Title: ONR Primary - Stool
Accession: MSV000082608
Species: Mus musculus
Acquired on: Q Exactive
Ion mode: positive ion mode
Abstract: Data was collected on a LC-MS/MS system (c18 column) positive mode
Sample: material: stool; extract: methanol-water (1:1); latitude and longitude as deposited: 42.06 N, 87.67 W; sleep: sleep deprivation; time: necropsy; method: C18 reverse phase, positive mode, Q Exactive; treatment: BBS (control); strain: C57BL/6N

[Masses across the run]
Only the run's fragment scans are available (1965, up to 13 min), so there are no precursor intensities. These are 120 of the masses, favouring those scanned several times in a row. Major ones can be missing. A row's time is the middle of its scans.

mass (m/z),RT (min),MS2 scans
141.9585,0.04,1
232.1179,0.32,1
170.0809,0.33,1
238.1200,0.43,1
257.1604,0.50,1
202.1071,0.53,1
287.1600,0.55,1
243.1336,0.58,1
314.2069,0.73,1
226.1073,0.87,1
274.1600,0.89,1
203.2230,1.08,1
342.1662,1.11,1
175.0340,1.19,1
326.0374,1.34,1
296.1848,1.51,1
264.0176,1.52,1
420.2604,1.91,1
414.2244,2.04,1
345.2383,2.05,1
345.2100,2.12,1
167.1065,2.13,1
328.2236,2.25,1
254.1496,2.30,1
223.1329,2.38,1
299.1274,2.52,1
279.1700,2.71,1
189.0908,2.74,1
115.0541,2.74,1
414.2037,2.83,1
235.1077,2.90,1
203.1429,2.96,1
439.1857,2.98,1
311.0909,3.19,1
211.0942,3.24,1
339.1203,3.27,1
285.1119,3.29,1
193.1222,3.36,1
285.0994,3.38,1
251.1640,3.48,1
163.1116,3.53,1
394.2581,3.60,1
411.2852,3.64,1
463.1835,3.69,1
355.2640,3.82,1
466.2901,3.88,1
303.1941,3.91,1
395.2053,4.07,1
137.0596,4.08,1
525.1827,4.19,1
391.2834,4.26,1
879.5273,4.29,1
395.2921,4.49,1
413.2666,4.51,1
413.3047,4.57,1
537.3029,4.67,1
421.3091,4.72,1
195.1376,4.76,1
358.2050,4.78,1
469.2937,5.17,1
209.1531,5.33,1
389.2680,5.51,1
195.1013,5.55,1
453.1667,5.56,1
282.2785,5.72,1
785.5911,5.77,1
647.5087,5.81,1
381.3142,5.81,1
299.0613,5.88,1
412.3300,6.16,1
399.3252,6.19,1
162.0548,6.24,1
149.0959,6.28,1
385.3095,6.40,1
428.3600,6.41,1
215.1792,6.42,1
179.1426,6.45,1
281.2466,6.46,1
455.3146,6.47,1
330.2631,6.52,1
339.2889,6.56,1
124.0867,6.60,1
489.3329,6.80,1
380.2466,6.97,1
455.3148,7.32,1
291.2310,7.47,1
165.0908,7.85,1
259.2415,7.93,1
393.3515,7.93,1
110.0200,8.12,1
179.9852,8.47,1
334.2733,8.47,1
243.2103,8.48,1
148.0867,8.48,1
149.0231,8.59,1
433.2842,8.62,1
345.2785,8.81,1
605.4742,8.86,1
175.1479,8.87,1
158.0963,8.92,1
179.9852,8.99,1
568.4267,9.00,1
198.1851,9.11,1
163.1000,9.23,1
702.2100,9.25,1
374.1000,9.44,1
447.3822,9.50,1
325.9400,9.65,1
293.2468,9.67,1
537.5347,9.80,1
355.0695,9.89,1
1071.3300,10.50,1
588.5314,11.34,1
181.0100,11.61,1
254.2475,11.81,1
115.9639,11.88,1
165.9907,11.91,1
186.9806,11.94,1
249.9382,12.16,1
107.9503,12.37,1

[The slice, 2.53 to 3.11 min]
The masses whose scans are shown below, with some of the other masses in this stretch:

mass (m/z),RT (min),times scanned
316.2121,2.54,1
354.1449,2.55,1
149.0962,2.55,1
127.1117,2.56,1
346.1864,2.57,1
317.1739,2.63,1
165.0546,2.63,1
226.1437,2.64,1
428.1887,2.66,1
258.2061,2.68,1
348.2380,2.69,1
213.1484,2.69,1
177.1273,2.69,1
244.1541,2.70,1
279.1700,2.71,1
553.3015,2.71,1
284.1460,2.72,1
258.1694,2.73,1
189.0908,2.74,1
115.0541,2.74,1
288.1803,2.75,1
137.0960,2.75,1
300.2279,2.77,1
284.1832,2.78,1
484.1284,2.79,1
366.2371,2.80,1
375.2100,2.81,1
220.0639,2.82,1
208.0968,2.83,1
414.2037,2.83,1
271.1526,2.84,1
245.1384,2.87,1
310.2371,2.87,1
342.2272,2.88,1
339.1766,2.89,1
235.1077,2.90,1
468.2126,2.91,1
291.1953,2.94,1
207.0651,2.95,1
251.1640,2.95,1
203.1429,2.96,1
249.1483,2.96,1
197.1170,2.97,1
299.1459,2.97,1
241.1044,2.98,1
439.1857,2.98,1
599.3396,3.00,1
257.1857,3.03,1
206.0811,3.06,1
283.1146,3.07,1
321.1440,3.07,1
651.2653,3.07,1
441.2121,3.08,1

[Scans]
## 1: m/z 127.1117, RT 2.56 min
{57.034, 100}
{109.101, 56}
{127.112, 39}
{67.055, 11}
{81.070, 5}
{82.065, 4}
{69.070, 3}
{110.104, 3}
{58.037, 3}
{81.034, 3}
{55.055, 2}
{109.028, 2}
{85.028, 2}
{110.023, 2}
C8H15O+; most likely C8H14O as [M+H]+. No structure assigned.
Assigned peaks:
  57.034 C3H5O+
  67.055 C5H7+
  81.070 C6H9+
  109.101 C8H13+
  127.112 precursor
Chance of each structure for C8H14O [M+H]+:
  octenal, CCCCCC=CC=O 48%
  oct-6-en-3-one, CC=CCCC(=O)CC 7%
  5-methylhept-2-enal, CCC(C)CC=CC=O 3%
  not listed 42%

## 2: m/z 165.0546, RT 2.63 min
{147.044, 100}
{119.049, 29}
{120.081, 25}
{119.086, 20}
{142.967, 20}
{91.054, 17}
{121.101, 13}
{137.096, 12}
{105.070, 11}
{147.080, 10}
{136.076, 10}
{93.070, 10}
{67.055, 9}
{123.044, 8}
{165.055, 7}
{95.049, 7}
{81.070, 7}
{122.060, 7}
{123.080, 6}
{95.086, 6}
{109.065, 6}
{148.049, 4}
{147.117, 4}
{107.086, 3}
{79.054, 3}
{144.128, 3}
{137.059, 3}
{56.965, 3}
Neutral losses: H2O to 147.044, CH2O2 to 119.049, C2H2O3 to 91.054. Formula candidates: C9H9O3+ 0.93. If right, neutral C9H8O3, [M+H]+. If C9H9O3+: peaks explained: 147.044 C9H7O2+, 123.044 C7H7O2+, 119.049 C8H7O+, 109.065 C7H9O+, 95.049 C6H7O+, 93.070 C7H9+, 91.054 C7H7+, 81.070 C6H9+, 67.055 C5H7+. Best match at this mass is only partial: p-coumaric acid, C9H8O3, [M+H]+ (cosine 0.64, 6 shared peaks).

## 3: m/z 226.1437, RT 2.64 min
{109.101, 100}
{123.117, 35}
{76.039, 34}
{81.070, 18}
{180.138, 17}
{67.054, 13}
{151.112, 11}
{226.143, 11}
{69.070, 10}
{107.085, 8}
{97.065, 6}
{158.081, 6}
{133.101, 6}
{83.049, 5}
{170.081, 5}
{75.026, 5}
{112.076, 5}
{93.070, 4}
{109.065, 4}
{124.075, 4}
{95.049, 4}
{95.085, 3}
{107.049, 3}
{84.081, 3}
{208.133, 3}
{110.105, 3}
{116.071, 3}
The ion is C12H20NO3+. Likely class: Carboxylic acids and derivatives.
Assigned peaks:
  67.054 C5H7+
  69.070 C5H9+
  76.039 C2H6NO2+
  81.070 C6H9+
  83.049 C5H7O+
  93.070 C7H9+
  97.065 C6H9O+
  107.085 C8H11+
  109.101 C8H13+
  112.076 C6H10NO+
  123.117 C9H15+
  133.101 C10H13+
  151.112 C10H15O+
  158.081 C7H12NO3+
  170.081 C8H12NO3+
  180.138 C11H18NO+
  226.143 precursor

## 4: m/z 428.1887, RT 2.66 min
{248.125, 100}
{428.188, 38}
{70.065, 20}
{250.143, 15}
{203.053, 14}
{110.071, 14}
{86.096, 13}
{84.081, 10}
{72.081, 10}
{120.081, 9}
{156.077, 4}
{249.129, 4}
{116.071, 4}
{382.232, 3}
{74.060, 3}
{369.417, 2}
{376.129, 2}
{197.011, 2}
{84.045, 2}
C18H31NNaO9+; most likely C18H31NO9 as [M+Na]+. No structure assigned.
Assigned peaks:
  70.065 C4H8N+
  72.081 C4H10N+
  84.081 C5H10N+
  86.096 C5H12N+
  120.081 C8H10N+
  203.053 C6H12NaO6+
  248.125 C12H19NNaO3+
  250.143 C14H20NO3+
  428.188 precursor

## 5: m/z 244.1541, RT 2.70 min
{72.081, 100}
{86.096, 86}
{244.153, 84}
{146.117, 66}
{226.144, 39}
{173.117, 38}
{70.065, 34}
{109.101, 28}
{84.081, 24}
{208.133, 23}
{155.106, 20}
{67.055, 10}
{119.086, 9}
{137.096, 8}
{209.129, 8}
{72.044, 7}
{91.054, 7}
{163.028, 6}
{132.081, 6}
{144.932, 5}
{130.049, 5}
The ion is C12H22NO4+. Likely class: Carboxylic acids and derivatives.
Assigned peaks:
  67.055 C5H7+
  70.065 C4H8N+
  72.044 C3H6NO+
  72.081 C4H10N+
  84.081 C5H10N+
  86.096 C5H12N+
  91.054 C7H7+
  109.101 C8H13+
  119.086 C9H11+
  130.049 C5H8NO3+
  132.081 C9H10N+
  137.096 C9H13O+
  146.117 C7H16NO2+
  155.106 C9H15O2+
  173.117 C9H17O3+
  208.133 C12H18NO2+
  226.144 C12H20NO3+
  244.153 precursor

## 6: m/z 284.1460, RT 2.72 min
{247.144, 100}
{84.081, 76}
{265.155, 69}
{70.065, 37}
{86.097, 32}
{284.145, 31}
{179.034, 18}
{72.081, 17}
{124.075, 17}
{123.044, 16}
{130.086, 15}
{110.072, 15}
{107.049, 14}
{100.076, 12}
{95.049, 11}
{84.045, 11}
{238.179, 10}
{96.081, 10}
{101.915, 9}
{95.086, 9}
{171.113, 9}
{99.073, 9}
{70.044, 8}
Best ion formula, uncertain: C12H23NNaO5+. This ion alone may not settle the call.
Assigned peaks:
  70.065 C4H8N+
  72.081 C4H10N+
  84.045 C4H6NO+
  84.081 C5H10N+
  86.097 C5H12N+
  95.049 C6H7O+
  95.086 C7H11+
  96.081 C6H10N+
  100.076 C5H10NO+
  107.049 C7H7O+
  123.044 C7H7O2+
  124.075 C7H10NO+
  130.086 C6H12NO2+
  284.145 precursor

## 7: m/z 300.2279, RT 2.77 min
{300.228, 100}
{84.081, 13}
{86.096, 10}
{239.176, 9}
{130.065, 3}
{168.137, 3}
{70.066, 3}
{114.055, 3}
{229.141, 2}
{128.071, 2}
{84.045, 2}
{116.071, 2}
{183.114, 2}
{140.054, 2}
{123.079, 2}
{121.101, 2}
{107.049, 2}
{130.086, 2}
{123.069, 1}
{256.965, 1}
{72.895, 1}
Best ion formula, uncertain: C15H30N3O3+. This ion alone may not settle the call.
Assigned peaks:
  70.066 C4H8N+
  84.045 C4H6NO+
  84.081 C5H10N+
  86.096 C5H12N+
  107.049 C7H7O+
  114.055 C5H8NO2+
  116.071 C5H10NO2+
  121.101 C9H13+
  123.069 C7H9NO+•
  123.079 C6H9N3+•
  128.071 C6H10NO2+
  130.065 C9H8N+
  130.086 C6H12NO2+
  168.137 C10H18NO+
  239.176 C13H23N2O2+
  300.228 precursor

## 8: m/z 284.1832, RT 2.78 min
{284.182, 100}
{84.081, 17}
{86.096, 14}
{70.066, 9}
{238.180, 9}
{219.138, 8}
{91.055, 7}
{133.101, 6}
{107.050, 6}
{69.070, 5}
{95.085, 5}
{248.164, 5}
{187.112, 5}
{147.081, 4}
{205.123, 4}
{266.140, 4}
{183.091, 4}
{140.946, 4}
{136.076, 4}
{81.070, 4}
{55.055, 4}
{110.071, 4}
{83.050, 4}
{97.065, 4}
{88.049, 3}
By mass alone: 86.096 C5H12N+, 84.081 C5H10N+, 83.050 C5H7O+, 81.070 C6H9+, 70.066 C4H8N+, 69.070 C5H9+, 55.055 C4H7+.

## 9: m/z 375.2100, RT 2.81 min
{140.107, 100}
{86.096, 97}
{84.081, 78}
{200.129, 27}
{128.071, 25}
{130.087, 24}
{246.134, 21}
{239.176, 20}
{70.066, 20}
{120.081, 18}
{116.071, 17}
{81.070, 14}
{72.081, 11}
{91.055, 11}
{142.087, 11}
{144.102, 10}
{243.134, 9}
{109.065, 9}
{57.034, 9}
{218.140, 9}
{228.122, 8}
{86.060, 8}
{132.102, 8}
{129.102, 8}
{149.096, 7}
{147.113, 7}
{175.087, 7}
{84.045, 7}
By mass alone: 149.096 C10H13O+, 147.113 C6H15N2O2+, 144.102 C7H14NO2+, 142.087 C7H12NO2+, 140.107 C8H14NO+, 132.102 C6H14NO2+, 129.102 C6H13N2O+, 128.071 C6H10NO2+, 120.081 C8H10N+, 116.071 C5H10NO2+, 109.065 C7H9O+, 91.055 C7H7+, 86.096 C5H12N+, 86.060 C4H8NO+, 84.081 C5H10N+, 84.045 C4H6NO+, 81.070 C6H9+, 72.081 C4H10N+, 70.066 C4H8N+, 57.034 C3H5O+. Formula candidates: C21H31N2O2S+ 0.09.

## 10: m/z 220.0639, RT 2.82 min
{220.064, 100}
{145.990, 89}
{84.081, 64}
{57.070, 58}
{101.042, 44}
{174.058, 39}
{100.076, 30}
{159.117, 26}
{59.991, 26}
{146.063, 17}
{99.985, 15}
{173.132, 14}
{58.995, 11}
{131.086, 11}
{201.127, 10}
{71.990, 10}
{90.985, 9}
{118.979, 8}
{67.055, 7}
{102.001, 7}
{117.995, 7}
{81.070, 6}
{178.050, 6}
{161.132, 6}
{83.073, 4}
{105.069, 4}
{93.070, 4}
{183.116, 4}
C8H14NO4S+; most likely C8H13NO4S as [M+H]+. No structure assigned.
Assigned peaks:
  57.070 C4H9+
  58.995 C2H3S+
  59.991 CH2NS+
  67.055 C5H7+
  71.990 C2H2NS+
  81.070 C6H9+
  84.081 C5H10N+
  90.985 C2H3O2S+
  93.070 C7H9+
  99.985 C3H2NOS+
  100.076 C5H10NO+
  101.042 C5H9S+
  102.001 C3H4NOS+
  105.069 C8H9+
  117.995 C3H4NO2S+
  118.979 C3H3O3S+
  145.990 C4H4NO3S+
  146.063 C6H12NOS+
  174.058 C7H12NO2S+
  220.064 precursor

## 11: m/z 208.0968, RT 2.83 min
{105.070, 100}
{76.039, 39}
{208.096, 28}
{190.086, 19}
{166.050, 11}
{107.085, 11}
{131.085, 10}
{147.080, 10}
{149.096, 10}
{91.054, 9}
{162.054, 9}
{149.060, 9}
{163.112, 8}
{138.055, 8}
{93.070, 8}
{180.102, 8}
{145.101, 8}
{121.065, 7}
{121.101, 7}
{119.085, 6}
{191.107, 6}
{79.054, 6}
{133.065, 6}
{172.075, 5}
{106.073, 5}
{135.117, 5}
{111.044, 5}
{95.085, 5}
Likely Phenylpropionylglycine, O=C(O)CNC(=O)CCc1ccccc1 (C11H13NO3, [M+H]+). Likely class: Carboxylic acids and derivatives.
Assigned peaks:
  76.039 C2H6NO2+
  79.054 C6H7+ from *c1ccccc1
  91.054 C7H7+ benzyl/tropylium
  93.070 C7H9+ from *Cc1ccccc1
  95.085 C7H11+
  105.070 C8H9+ from *CCc1ccccc1
  107.085 C8H11+ from *CCc1ccccc1
  111.044 C6H7O2+
  119.085 C9H11+
  121.065 C8H9O+
  121.101 C9H13+
  131.085 C10H11+
  133.065 C9H9O+ from *C(=O)CCc1ccccc1
  138.055 C7H8NO2+
  147.080 C10H11O+
  149.060 C9H9O2+
  149.096 C10H13O+
  162.054 C9H8NO2+
  166.050 C8H8NO3+
  172.075 C11H10NO+
  180.102 C10H14NO2+
  190.086 C11H12NO2+
  208.096 precursor
Chance of each structure for C11H13NO3 [M+H]+:
  Phenylpropionylglycine, O=C(O)CNC(=O)CCc1ccccc1 70%
  not listed 30%

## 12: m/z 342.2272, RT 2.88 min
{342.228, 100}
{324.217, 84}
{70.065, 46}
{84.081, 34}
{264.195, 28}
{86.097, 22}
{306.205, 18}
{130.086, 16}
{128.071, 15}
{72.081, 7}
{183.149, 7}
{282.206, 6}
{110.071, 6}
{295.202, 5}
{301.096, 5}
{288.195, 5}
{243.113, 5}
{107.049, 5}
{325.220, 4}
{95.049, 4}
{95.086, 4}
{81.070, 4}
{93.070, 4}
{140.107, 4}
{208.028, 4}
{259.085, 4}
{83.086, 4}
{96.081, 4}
The ion is C18H32NO5+.
Assigned peaks:
  70.065 C4H8N+
  72.081 C4H10N+
  81.070 C6H9+
  83.086 C6H11+
  84.081 C5H10N+
  86.097 C5H12N+
  93.070 C7H9+
  95.049 C6H7O+
  95.086 C7H11+
  96.081 C6H10N+
  107.049 C7H7O+
  128.071 C6H10NO2+
  130.086 C6H12NO2+
  140.107 C8H14NO+
  264.195 C16H26NO2+
  282.206 C16H28NO3+
  288.195 C18H26NO2+
  306.205 C18H28NO3+
  324.217 C18H30NO4+
  342.228 precursor

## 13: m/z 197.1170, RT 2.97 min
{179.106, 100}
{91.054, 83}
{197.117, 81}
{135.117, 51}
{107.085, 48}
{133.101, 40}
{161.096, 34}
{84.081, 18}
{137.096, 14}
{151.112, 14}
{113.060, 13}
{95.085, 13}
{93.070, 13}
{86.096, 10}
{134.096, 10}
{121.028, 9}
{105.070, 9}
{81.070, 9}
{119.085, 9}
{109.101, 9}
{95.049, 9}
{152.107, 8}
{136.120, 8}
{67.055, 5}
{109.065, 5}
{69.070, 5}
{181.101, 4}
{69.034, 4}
Neutral losses: H2O to 179.106, 2 H2O to 161.096, C2H4O2 to 137.096, CH2O2 + H2O to 133.101. By mass alone: 152.107 C9H14NO+, 151.112 C10H15O+, 137.096 C9H13O+, 135.117 C10H15+, 134.096 C9H12N+, 133.101 C10H13+, 119.085 C9H11+, 113.060 C6H9O2+, 109.101 C8H13+, 107.085 C8H11+, 105.070 C8H9+, 95.085 C7H11+, 95.049 C6H7O+, 93.070 C7H9+, 91.054 C7H7+, 86.096 C5H12N+, 81.070 C6H9+.

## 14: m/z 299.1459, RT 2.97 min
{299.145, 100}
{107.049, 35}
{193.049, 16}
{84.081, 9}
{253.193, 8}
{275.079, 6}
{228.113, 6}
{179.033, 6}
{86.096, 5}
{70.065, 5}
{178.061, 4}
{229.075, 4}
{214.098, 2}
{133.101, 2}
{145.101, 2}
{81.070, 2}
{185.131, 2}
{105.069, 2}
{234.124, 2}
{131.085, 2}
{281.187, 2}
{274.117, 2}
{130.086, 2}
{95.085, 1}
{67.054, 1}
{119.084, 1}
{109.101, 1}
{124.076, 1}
By mass alone: 145.101 C11H13+, 133.101 C10H13+, 131.085 C10H11+, 107.049 C7H7O+, 105.069 C8H9+, 86.096 C5H12N+, 84.081 C5H10N+, 81.070 C6H9+, 70.065 C4H8N+.

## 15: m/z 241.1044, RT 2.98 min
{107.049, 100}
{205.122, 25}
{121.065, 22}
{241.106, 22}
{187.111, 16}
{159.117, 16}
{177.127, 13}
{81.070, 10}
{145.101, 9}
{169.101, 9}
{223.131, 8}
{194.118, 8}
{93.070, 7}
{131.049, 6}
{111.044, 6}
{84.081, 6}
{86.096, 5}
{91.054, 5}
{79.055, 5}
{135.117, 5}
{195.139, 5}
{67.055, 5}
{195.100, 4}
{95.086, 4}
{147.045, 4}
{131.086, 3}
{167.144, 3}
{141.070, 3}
Best ion formula, uncertain: C10H18NaO5+. This ion alone may not settle the call.
Assigned peaks:
  67.055 C5H7+
  79.055 C6H7+
  81.070 C6H9+
  91.054 C7H7+
  93.070 C7H9+
  107.049 C7H7O+
  111.044 C6H7O2+
  121.065 C8H9O+
  131.049 C9H7O+
  195.100 C9H16NaO3+
  241.106 precursor

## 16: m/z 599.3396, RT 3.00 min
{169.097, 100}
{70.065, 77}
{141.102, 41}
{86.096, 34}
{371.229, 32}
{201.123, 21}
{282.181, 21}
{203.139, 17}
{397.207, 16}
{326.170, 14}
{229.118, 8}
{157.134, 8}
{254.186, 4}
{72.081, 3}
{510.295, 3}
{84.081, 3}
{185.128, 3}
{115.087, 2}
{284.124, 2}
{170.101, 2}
C27H47N6O9+; most likely C27H46N6O9 as [M+H]+. No structure assigned. Likely class: Polypeptides.
Assigned peaks:
  70.065 C4H8N+
  86.096 C5H12N+
  141.102 C7H13N2O+
  157.134 C8H17N2O+
  169.097 C8H13N2O2+
  201.123 C9H17N2O3+
  203.139 C9H19N2O3+
  229.118 C10H17N2O4+
  282.181 C14H24N3O3+
  326.170 C15H24N3O5+
  371.229 C17H31N4O5+
  397.207 C18H29N4O6+

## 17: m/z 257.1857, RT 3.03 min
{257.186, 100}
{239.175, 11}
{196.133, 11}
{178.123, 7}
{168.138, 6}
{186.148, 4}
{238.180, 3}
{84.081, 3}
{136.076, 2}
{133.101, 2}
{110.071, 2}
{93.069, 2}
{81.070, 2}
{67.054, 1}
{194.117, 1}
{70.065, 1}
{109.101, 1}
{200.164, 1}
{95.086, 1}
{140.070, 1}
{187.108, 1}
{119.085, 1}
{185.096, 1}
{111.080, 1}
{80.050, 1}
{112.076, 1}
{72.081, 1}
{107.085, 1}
The ion is C13H25N2O3+.
Assigned peaks:
  67.054 C5H7+
  70.065 C4H8N+
  72.081 C4H10N+
  80.050 C5H6N+
  81.070 C6H9+
  84.081 C5H10N+
  93.069 C7H9+
  95.086 C7H11+
  107.085 C8H11+
  109.101 C8H13+
  111.080 C7H11O+
  112.076 C6H10NO+
  119.085 C9H11+
  133.101 C10H13+
  136.076 C8H10NO+
  140.070 C7H10NO2+
  168.138 C10H18NO+
  178.123 C11H16NO+
  186.148 C10H20NO2+
  187.108 C8H15N2O3+
  194.117 C11H16NO2+
  196.133 C11H18NO2+
  200.164 C11H22NO2+
  239.175 C13H23N2O2+
  257.186 precursor

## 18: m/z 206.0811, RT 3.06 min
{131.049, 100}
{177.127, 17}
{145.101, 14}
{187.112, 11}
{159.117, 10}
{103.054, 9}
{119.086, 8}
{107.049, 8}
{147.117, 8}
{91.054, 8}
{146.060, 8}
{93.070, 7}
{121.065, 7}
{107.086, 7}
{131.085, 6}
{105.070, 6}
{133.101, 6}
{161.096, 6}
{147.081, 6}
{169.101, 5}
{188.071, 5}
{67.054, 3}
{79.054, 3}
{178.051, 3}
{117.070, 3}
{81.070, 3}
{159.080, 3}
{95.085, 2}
The ion is C11H12NO3+.
Assigned peaks:
  91.054 C7H7+
  93.070 C7H9+
  103.054 C8H7+
  105.070 C8H9+
  107.049 C7H7O+
  107.086 C8H11+
  119.086 C9H11+
  121.065 C8H9O+
  131.049 C9H7O+
  131.085 C10H11+
  146.060 C9H8NO+
  147.081 C10H11O+
  188.071 C11H10NO2+

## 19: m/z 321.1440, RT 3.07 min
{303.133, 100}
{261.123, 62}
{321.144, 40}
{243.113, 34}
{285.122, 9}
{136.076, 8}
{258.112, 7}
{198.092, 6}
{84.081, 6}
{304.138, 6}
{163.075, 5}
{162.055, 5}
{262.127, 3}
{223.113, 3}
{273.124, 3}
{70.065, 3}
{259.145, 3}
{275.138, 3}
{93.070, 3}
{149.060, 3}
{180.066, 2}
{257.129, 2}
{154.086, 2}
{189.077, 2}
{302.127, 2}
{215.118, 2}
Best ion formula, uncertain: C16H21N2O5+.
Assigned peaks:
  84.081 C5H10N+
  136.076 C8H10NO+
  162.055 C9H8NO2+
  163.075 C10H11O2+
  198.092 C13H12NO+
  243.113 C14H15N2O2+
  258.112 C15H16NO3+
  261.123 C14H17N2O3+
  285.122 C16H17N2O3+
  303.133 C16H19N2O4+
  321.144 precursor

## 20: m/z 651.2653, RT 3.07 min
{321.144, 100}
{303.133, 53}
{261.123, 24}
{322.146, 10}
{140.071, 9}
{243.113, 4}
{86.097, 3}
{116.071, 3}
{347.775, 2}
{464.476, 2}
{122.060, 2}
Best ion formula, uncertain: C33H39N4O10+.
Assigned peaks:
  140.071 C7H10NO2+
  261.123 C14H17N2O3+
  303.133 C16H19N2O4+
  321.144 C16H21N2O5+

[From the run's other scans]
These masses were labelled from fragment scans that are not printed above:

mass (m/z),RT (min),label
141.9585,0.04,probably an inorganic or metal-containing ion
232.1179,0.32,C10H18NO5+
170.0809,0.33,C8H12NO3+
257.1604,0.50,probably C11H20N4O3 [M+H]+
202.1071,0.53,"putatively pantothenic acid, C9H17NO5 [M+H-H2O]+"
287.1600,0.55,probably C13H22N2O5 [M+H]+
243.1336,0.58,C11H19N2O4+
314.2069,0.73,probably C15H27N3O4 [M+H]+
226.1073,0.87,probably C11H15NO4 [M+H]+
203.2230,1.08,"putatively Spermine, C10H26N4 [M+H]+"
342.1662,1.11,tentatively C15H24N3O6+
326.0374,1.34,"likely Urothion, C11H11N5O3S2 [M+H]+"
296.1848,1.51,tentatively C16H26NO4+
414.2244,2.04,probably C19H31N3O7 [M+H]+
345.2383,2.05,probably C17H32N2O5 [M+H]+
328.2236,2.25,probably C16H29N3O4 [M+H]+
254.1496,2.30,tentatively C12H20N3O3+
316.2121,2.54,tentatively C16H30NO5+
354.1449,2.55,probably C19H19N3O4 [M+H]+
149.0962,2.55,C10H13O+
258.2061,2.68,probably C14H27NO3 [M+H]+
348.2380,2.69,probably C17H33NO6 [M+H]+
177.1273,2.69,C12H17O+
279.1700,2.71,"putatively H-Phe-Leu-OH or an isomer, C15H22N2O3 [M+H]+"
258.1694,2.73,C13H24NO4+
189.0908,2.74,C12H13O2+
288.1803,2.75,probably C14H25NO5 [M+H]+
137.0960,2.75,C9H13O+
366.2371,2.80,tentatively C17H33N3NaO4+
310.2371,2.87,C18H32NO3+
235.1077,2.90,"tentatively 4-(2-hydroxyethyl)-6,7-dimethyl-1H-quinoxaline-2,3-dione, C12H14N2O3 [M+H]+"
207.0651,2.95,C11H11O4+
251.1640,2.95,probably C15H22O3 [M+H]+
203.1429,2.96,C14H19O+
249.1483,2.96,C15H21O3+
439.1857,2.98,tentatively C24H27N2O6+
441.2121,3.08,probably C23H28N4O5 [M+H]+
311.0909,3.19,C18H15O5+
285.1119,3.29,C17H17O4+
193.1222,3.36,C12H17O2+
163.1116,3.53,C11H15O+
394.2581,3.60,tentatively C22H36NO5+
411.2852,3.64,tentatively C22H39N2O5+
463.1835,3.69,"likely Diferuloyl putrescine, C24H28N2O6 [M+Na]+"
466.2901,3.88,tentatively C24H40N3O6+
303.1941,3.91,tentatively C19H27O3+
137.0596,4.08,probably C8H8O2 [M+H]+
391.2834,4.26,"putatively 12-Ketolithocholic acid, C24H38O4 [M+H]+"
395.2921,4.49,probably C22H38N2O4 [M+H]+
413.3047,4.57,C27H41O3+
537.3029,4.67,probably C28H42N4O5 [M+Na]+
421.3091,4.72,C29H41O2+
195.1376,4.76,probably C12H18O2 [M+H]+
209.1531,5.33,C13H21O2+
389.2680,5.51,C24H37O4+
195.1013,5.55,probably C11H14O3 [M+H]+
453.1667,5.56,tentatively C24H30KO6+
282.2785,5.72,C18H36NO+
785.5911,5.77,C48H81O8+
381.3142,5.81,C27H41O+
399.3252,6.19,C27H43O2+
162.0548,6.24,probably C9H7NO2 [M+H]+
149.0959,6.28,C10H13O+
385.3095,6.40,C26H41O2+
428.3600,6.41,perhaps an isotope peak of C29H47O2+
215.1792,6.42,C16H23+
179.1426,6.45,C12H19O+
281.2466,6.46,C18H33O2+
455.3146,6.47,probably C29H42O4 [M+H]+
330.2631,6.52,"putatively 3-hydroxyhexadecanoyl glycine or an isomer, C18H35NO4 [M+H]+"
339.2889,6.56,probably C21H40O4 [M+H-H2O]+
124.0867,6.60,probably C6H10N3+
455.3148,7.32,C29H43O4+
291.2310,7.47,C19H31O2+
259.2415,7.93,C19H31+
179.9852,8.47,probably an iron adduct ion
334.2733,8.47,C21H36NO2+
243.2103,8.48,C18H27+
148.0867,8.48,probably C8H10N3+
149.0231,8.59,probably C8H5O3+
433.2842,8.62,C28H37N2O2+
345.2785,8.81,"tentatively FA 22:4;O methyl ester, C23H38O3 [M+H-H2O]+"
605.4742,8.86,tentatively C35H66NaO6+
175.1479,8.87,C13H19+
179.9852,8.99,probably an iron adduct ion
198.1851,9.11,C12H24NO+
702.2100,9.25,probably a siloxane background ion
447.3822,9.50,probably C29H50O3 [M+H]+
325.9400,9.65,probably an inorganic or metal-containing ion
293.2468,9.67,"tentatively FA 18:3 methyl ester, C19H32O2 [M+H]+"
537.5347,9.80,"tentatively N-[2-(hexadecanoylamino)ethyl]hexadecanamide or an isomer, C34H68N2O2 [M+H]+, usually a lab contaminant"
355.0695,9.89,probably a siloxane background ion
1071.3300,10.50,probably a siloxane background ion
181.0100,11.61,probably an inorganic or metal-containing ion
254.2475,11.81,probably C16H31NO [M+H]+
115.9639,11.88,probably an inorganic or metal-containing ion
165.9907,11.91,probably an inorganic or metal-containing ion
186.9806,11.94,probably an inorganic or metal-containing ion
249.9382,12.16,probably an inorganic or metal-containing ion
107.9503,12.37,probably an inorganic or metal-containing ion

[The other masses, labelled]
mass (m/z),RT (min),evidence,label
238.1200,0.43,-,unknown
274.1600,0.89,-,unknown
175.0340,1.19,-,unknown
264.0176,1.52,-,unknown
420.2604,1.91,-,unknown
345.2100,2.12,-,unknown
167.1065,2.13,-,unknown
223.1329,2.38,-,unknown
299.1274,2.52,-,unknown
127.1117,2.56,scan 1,probably C8H14O [M+H]+
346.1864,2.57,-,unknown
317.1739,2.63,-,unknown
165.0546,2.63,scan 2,unknown
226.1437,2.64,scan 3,C12H20NO3+
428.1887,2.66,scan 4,probably C18H31NO9 [M+Na]+
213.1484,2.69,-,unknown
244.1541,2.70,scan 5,C12H22NO4+
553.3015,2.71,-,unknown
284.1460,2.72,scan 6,tentatively C12H23NNaO5+
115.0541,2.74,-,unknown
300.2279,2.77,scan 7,tentatively C15H30N3O3+
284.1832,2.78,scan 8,unknown
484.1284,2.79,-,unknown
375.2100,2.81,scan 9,unknown
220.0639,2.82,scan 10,probably C8H13NO4S [M+H]+
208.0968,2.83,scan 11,"likely Phenylpropionylglycine, C11H13NO3 [M+H]+"
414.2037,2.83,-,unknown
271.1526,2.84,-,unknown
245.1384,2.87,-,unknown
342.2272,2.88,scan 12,C18H32NO5+
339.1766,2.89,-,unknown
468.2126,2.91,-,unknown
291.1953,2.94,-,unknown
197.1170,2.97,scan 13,unknown
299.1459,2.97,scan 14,unknown
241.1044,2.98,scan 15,tentatively C10H18NaO5+
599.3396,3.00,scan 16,probably C27H46N6O9 [M+H]+
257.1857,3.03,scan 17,C13H25N2O3+
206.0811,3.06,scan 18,C11H12NO3+
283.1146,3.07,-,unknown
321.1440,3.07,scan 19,tentatively C16H21N2O5+
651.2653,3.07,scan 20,tentatively C33H39N4O10+
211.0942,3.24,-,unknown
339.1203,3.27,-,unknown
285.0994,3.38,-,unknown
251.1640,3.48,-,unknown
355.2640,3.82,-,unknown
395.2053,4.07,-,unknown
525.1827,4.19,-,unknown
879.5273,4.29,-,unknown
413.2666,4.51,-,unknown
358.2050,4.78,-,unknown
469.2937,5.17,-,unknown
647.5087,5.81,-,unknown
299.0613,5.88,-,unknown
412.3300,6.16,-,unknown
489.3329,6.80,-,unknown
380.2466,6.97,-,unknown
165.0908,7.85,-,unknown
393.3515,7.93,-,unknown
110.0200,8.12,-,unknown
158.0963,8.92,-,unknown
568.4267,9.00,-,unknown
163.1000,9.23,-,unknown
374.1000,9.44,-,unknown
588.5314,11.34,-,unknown